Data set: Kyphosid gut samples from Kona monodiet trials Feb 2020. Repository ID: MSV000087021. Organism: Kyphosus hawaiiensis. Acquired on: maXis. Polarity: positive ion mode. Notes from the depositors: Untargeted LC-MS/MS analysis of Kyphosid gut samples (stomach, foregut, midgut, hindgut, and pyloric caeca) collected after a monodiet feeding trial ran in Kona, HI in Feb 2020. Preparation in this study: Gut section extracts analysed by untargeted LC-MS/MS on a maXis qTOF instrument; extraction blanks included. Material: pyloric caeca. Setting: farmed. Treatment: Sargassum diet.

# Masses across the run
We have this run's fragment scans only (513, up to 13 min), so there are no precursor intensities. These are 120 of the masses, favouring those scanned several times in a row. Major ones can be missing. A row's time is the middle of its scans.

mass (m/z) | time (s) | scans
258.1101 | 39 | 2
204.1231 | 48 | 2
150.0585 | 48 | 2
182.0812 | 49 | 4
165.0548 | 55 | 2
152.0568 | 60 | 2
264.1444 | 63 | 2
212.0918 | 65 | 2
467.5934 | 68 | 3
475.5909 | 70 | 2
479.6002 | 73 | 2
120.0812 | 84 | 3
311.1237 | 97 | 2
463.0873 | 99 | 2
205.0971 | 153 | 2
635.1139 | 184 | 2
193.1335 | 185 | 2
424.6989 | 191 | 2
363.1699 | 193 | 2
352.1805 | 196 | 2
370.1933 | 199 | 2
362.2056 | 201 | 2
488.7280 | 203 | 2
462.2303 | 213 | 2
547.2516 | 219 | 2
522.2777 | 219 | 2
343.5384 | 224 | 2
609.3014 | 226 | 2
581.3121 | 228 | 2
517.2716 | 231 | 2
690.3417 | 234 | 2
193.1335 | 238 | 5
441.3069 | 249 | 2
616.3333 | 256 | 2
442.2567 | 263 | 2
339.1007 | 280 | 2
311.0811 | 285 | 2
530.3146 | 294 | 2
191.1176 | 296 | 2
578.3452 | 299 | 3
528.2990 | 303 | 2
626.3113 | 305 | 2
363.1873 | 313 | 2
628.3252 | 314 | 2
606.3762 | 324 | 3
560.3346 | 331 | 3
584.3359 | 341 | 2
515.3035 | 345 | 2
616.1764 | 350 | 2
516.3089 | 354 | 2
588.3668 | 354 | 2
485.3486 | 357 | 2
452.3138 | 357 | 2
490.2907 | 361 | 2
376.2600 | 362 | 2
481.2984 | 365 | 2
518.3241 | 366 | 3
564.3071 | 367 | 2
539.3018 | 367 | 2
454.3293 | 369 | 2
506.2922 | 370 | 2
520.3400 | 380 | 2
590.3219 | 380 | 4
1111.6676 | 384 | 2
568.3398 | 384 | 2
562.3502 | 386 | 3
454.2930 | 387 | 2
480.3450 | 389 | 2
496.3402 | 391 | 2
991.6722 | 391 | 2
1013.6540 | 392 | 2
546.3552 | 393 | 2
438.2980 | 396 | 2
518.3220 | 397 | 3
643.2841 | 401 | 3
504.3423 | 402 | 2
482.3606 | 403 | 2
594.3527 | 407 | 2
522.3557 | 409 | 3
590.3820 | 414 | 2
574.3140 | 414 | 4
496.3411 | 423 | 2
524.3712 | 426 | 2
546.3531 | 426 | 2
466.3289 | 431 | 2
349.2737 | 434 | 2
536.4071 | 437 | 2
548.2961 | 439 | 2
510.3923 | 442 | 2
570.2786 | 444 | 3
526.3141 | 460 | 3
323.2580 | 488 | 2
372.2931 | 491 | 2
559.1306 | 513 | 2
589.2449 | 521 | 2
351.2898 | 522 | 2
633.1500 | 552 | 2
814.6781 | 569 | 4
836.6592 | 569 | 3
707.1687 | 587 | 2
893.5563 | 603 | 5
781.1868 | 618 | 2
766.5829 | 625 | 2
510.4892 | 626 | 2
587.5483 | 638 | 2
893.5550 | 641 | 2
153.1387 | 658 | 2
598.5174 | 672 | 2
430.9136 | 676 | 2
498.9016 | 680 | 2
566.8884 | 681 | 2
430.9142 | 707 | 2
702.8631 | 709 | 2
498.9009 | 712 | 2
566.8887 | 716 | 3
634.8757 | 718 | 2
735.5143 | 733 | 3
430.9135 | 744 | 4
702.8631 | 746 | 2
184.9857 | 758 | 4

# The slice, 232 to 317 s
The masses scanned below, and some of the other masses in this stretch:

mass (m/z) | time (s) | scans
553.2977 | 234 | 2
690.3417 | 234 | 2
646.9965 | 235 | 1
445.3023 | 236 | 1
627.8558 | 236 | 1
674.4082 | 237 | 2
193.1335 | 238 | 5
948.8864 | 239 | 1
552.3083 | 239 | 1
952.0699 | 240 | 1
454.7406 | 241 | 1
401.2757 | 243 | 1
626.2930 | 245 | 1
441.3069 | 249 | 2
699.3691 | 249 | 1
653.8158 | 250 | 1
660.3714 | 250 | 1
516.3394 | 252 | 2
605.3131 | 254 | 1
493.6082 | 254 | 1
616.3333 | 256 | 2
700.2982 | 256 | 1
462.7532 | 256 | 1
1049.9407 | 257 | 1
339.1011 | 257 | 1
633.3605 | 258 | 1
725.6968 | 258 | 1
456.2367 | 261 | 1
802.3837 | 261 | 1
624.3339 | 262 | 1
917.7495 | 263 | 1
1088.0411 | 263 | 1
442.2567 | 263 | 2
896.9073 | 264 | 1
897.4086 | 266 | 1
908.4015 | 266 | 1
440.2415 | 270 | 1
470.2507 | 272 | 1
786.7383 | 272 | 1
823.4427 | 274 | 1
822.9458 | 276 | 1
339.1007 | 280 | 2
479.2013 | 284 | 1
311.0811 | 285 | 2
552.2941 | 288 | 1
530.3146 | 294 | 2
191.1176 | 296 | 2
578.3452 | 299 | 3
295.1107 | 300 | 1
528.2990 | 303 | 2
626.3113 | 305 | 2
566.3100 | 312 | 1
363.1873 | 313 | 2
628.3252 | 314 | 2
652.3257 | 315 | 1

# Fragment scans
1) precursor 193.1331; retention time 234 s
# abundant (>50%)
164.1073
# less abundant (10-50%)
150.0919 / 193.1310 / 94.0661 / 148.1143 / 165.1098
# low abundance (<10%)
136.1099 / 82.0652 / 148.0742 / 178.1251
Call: C11H17N2O+; most likely C11H16N2O as [M+H]+. No structure assigned.
Assigned peaks: 82.0652 C5H8N+; 94.0661 C6H8N+ loss of C5H9NO; 150.0919 C9H12NO+ loss of C2H5N; 164.1073 C10H14NO+ loss of CH3N

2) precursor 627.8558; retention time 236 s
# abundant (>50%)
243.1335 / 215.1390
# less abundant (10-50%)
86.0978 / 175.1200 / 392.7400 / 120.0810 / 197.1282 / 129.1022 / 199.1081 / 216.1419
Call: Small ions: 129.1022 C6H13N2O+, 120.0810 C8H10N+. Commonly read as 120.0810 (phenylalanine immonium), though other structures fit.

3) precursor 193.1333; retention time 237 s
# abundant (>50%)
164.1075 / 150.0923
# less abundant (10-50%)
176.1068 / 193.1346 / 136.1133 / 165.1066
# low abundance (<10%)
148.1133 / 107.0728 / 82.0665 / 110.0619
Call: C11H17N2O+; most likely C11H16N2O as [M+H]+. No structure assigned.
Assigned peaks: 136.1133 C9H14N+ loss of C2H3NO; 148.1133 C10H14N+ loss of CH3NO; 150.0923 C9H12NO+ loss of C2H5N; 164.1075 C10H14NO+ loss of CH3N; 176.1068 C11H14NO+ loss of NH3; 193.1346 C11H17N2O+ (precursor)

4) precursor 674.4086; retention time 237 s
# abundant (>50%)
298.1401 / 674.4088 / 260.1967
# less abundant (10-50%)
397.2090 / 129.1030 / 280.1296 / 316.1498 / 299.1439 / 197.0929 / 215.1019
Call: C30H56N7O10+; most likely C30H55N7O10 as [M+H]+. No structure assigned.
Assigned peaks: 129.1030 C6H13N2O+; 197.0929 C9H13N2O3+; 215.1019 C7H13N5O3+•; 260.1967 C12H26N3O3+; 280.1296 C13H18N3O4+; 298.1401 C13H20N3O5+; 316.1498 C11H20N6O5+•; 674.4088 C30H56N7O10+ (precursor)

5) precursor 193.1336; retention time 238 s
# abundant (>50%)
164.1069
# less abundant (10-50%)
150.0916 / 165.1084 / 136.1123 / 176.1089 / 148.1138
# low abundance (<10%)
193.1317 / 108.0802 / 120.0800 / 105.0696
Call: C11H17N2O+; most likely C11H16N2O as [M+H]+. No structure assigned.
Assigned peaks: 105.0696 C8H9+ loss of C3H8N2O; 108.0802 C7H10N+ loss of C4H7NO; 136.1123 C9H14N+ loss of C2H3NO; 150.0916 C9H12NO+ loss of C2H5N; 164.1069 C10H14NO+ loss of CH3N

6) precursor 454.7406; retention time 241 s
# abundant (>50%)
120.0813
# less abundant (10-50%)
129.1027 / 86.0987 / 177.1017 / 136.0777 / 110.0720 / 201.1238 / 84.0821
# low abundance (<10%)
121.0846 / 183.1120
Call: Small ions: 129.1027 C6H13N2O+, 120.0813 C8H10N+. Commonly read as 120.0813 (phenylalanine immonium), though other structures fit.

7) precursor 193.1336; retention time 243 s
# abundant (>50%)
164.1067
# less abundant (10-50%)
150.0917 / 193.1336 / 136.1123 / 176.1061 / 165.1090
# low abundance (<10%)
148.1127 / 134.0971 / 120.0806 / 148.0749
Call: C11H17N2O+; most likely C11H16N2O as [M+H]+. No structure assigned.
Assigned peaks: 120.0806 C8H10N+ loss of C3H7NO; 134.0971 C9H12N+ loss of C2H5NO; 136.1123 C9H14N+ loss of C2H3NO; 148.1127 C10H14N+ loss of CH3NO; 150.0917 C9H12NO+ loss of C2H5N; 164.1067 C10H14NO+ loss of CH3N; 193.1336 C11H17N2O+ (precursor)

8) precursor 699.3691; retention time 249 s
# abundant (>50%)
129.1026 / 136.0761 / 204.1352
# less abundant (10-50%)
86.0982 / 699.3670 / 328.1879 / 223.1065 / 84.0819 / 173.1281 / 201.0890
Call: Small ions: 136.0761 C8H10NO+, 129.1026 C6H13N2O+. Commonly read as 136.0761 (tyrosine immonium), though other structures fit.

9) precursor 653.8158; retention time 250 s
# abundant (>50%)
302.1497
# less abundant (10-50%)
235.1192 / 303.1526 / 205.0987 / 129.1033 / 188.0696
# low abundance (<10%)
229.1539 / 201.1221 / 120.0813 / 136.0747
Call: Small ions: 120.0813 C8H10N+.

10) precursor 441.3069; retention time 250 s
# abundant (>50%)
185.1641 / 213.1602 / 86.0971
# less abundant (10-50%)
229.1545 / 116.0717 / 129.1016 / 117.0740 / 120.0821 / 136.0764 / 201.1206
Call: C22H41N4O5+; most likely C22H40N4O5 as [M+H]+. No structure assigned.
Assigned peaks: 86.0971 C5H12N+; 116.0717 C5H10NO2+; 136.0764 C8H10NO+; 213.1602 C11H21N2O2+; 229.1545 C11H21N2O3+

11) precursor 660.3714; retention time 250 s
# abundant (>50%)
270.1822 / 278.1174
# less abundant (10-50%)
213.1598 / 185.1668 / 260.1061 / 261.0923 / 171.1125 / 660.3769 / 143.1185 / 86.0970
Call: Small ions: 143.1185 C7H15N2O+, 86.0970 C5H12N+. Commonly read as 86.0970 (leucine or isoleucine immonium), though other structures fit.

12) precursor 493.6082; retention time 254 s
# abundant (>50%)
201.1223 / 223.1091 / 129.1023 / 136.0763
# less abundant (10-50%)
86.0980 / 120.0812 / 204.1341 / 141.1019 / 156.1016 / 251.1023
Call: Small ions: 136.0763 C8H10NO+, 129.1023 C6H13N2O+, 120.0812 C8H10N+. Commonly read as 136.0763 (tyrosine immonium), 120.0812 (phenylalanine immonium), though other structures fit.

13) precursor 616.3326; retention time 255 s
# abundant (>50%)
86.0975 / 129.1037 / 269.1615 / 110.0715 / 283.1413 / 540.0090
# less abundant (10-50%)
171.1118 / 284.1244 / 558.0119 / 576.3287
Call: Small ions: 110.0715 C5H8N3+. Commonly read as 110.0715 (histidine immonium), though other structures fit.

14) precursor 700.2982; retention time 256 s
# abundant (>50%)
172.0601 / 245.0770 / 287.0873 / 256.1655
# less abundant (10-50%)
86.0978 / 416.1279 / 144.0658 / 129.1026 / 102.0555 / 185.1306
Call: Small ions: 144.0658 C6H10NO3+, 129.1026 C6H13N2O+, 102.0555 C4H8NO2+.

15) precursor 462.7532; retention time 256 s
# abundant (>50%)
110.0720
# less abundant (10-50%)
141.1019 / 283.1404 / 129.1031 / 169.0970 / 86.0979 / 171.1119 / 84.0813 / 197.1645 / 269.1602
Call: Small ions: 129.1031 C6H13N2O+, 84.0813 C5H10N+. Commonly read as 84.0813 (lysine or pipecolate immonium), though other structures fit.

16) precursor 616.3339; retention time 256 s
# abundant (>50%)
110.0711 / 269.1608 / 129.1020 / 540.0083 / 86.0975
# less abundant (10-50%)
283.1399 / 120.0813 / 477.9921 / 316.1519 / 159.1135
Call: Composition C31H46N5O8+; not identified further. Another ion of the same compound would help confirm this.
Assigned peaks: 86.0975 C5H12N+; 110.0711 C5H8N3+; 120.0813 C8H10N+; 129.1020 C6H13N2O+; 159.1135 C7H15N2O2+; 316.1519 C13H22N3O6+

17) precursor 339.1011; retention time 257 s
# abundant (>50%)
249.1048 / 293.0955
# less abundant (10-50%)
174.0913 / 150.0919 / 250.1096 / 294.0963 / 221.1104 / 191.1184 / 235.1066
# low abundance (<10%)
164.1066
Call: Ion formula probably C15H19N2O5S+.
Assigned peaks: 150.0919 C9H12NO+; 164.1066 C10H14NO+; 174.0913 C11H12NO+; 191.1184 C11H15N2O+; 221.1104 C12H17N2S+; 293.0955 C14H17N2O3S+ loss of CH2O2

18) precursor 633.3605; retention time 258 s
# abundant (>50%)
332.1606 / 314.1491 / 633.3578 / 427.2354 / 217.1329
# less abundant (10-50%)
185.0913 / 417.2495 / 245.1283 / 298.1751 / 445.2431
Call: No confident match or formula.

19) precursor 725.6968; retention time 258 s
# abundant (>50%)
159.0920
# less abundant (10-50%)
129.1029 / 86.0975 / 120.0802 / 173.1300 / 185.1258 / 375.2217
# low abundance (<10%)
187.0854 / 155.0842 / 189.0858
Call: Small ions: 159.0920 C10H11N2+, 129.1029 C6H13N2O+. Commonly read as 159.0920 (tryptophan immonium), though other structures fit.

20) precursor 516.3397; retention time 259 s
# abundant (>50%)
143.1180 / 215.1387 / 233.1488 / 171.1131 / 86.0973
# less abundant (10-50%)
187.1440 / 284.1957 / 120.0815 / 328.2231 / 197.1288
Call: C24H46N5O7+; most likely C24H45N5O7 as [M+H]+. No structure assigned.
Assigned peaks: 86.0973 C5H12N+; 120.0815 C8H10N+; 143.1180 C7H15N2O+; 171.1131 C8H15N2O2+; 187.1440 C9H19N2O2+; 197.1288 C10H17N2O2+; 215.1387 C10H19N2O3+; 328.2231 C16H30N3O4+

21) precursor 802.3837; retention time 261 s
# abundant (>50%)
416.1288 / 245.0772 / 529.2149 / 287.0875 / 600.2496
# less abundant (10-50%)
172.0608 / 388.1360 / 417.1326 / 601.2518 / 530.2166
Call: Small ions: 172.0608 C7H10NO4+.

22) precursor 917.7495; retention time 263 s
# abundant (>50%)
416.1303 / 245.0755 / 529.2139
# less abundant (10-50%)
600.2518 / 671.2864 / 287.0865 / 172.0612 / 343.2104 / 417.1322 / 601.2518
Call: Small ions: 172.0612 C7H10NO4+.

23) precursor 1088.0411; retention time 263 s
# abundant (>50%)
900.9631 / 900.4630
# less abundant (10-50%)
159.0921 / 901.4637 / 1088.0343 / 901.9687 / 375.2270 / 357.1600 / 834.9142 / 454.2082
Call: Small ions: 159.0921 C10H11N2+. Commonly read as 159.0921 (tryptophan immonium), though other structures fit.

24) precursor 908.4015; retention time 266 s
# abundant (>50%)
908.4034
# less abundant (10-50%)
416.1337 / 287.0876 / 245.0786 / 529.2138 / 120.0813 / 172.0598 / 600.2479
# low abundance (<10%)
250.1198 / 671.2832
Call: Small ions: 120.0813 C8H10N+. Commonly read as 120.0813 (phenylalanine immonium), though other structures fit.

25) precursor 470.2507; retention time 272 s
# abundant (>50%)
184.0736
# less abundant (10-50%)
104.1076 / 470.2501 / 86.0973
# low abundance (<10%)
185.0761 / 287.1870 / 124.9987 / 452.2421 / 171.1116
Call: A weak lead: LPC 12:1;O2, C20H40NO9P, [M+H]+.
Assigned peaks: 86.0973 C5H12N+; 104.1076 C5H14NO+; 184.0736 C5H15NO4P+; 287.1870 C15H27O5+; 452.2421 C20H39NO8P+ loss of H2O; 470.2501 C20H41NO9P+ (precursor)

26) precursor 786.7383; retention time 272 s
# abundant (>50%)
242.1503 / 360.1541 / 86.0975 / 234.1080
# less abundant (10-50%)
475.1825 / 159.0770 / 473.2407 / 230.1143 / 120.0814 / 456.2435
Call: Small ions: 159.0770 C6H11N2O3+, 120.0814 C8H10N+. Commonly read as 120.0814 (phenylalanine immonium), though other structures fit.

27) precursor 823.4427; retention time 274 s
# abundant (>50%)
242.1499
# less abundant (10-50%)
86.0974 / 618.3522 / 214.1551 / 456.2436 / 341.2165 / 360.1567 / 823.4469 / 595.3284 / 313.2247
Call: Not annotated.

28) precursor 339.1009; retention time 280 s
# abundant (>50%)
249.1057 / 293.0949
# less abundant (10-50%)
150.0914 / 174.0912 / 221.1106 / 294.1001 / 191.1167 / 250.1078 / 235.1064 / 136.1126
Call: Ion formula probably C15H19N2O5S+.
Assigned peaks: 136.1126 C9H14N+; 150.0914 C9H12NO+; 174.0912 C11H12NO+; 221.1106 C12H17N2S+; 249.1057 C13H17N2OS+ loss of C2H2O4

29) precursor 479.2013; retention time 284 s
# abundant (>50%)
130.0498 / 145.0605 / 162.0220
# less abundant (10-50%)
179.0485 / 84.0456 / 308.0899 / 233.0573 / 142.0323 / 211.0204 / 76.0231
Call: Small ions: 130.0498 C5H8NO3+.

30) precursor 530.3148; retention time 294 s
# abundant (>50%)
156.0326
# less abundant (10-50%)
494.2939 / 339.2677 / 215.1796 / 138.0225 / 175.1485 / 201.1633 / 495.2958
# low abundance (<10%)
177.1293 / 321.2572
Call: C27H48NO7S+; most likely C27H47NO7S as [M+H]+. No structure assigned.
Structure candidates for C27H47NO7S [M+H]+, most likely first: CC(CCC(=O)NC(CO)CS(=O)(=O)O)C1CCC2C3CCC4CC(O)CCC4(C)C3CC(O)C12C: 0.13; CC(CCC(=O)NC(CO)CS(=O)(=O)O)C1CCC2C3C(O)CC4CC(O)CCC4(C)C3CCC12C (in silico): 0.10; CC(CCC(=O)NCC(O)CS(=O)(=O)O)C1CCC2C3C(O)CC4CC(O)CCC4(C)C3CCC12C (in silico): 0.04; none of these: 0.73
Assigned peaks: 138.0225 C3H8NO3S+; 156.0326 C3H10NO4S+; 175.1485 C13H19+; 215.1796 C16H23+; 494.2939 C27H44NO5S+ loss of 2 H2O

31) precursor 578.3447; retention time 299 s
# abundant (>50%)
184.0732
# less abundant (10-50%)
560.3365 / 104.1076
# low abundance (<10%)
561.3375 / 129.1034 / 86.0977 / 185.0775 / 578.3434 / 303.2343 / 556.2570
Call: C28H53NO9P+; most likely C28H52NO9P as [M+H]+. No structure assigned.
Assigned peaks: 104.1076 C5H14NO+; 184.0732 C5H15NO4P+; 560.3365 C28H51NO8P+ loss of H2O; 578.3434 C28H53NO9P+ (precursor)

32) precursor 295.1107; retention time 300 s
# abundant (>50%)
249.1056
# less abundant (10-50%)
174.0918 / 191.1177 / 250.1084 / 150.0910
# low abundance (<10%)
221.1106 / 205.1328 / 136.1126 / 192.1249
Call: Mass differences fit CH2O2 to 249.1056. Formula candidates: C14H19N2O3S+ 0.45.

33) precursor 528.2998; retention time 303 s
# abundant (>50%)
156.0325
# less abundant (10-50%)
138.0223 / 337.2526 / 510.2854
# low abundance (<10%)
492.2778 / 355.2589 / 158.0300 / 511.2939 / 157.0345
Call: C27H46NO7S+; most likely C27H45NO7S as [M+H]+. No structure assigned.
Structure candidates for C27H45NO7S [M+H]+, most likely first: CC(CCC(=O)NC(CO)CS(=O)(=O)O)C1CCC2C3C(=O)CC4CC(O)CCC4(C)C3CCC12C (in silico): 0.20; none of these: 0.80
Assigned peaks: 138.0223 C3H8NO3S+; 156.0325 C3H10NO4S+; 158.0300 C2H8NO7+; 337.2526 C24H33O+; 492.2778 C27H42NO5S+ loss of 2 H2O

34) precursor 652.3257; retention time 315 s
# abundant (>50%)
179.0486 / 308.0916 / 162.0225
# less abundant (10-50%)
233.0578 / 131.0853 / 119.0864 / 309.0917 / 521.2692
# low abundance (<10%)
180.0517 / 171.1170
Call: C32H50N3O9S+; most likely C32H49N3O9S as [M+H]+. No structure assigned. Class: Carboxylic acids and derivatives.
Structure candidates for C32H49N3O9S [M+H]+, most likely first: CCC=CCC=CCC(O)C(C=CC=CC=CCCCCCC(=O)O)SCC(NC(=O)CCC(N)C(=O)O)C(=O)NCC(=O)O (in silico): 0.11; CCCCCCCc1ccc(CC=CC(SCC(NC(=O)CCC(N)C(=O)O)C(=O)NCC(=O)O)C(O)CCCC(=O)O)cc1: 0.08; CCC=CCC(=O)CC(C=CCC=CCC=CCCCCCC(=O)O)SCC(NC(=O)CCC(N)C(=O)O)C(=O)NCC(=O)O: 0.04; CCC=CCC=CC(CC(=O)CC=CCC=CCCCCCC(=O)O)SCC(NC(=O)CCC(N)C(=O)O)C(=O)NCC(=O)O: 0.03; none of these: 0.74
Assigned peaks: 119.0864 C9H11+; 131.0853 C10H11+; 162.0225 C5H8NO3S+; 171.1170 C13H15+; 179.0486 C5H11N2O3S+; 521.2692 C27H41N2O6S+

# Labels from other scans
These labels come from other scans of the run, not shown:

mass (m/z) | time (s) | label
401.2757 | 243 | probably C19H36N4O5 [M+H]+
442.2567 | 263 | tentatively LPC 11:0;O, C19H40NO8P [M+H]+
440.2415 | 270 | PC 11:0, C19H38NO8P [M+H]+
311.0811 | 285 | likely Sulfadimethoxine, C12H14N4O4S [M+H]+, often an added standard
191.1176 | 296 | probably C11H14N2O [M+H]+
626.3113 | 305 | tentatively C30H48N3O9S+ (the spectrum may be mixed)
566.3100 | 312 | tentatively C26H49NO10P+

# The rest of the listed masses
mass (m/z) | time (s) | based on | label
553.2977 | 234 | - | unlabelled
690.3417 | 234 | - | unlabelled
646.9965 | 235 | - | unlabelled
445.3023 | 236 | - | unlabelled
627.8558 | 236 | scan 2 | unlabelled
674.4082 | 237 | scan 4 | probably C30H55N7O10 [M+H]+
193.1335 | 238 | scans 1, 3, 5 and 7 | probably C11H16N2O [M+H]+
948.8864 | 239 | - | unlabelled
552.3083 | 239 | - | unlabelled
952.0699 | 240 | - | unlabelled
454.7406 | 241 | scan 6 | unlabelled
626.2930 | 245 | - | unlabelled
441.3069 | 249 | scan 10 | probably C22H40N4O5 [M+H]+
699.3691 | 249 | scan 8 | unlabelled
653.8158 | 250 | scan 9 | unlabelled
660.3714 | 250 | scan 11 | unlabelled
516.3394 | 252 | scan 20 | probably C24H45N5O7 [M+H]+
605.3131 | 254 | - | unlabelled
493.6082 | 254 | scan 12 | unlabelled
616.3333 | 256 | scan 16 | probably C31H46N5O8+
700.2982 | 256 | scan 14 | unlabelled
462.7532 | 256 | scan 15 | unlabelled
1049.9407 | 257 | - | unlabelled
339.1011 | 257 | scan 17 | tentatively C15H19N2O5S+
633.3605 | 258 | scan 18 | unlabelled
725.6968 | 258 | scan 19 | unlabelled
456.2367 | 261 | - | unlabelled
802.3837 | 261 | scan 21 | unlabelled
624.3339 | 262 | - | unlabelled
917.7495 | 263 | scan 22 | unlabelled
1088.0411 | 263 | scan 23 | unlabelled
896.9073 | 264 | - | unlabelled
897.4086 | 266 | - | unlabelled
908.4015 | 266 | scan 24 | unlabelled
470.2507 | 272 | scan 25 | tentatively LPC 12:1;O2, C20H40NO9P [M+H]+
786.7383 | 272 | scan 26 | unlabelled
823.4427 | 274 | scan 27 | unlabelled
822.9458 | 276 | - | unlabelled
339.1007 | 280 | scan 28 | tentatively C15H19N2O5S+
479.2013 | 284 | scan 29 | unlabelled
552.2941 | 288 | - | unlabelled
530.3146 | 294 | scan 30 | probably C27H47NO7S [M+H]+
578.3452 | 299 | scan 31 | probably C28H52NO9P [M+H]+
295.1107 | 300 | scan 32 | unlabelled
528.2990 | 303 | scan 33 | probably C27H45NO7S [M+H]+
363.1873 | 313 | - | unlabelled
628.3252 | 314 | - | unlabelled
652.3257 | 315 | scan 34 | probably C32H49N3O9S [M+H]+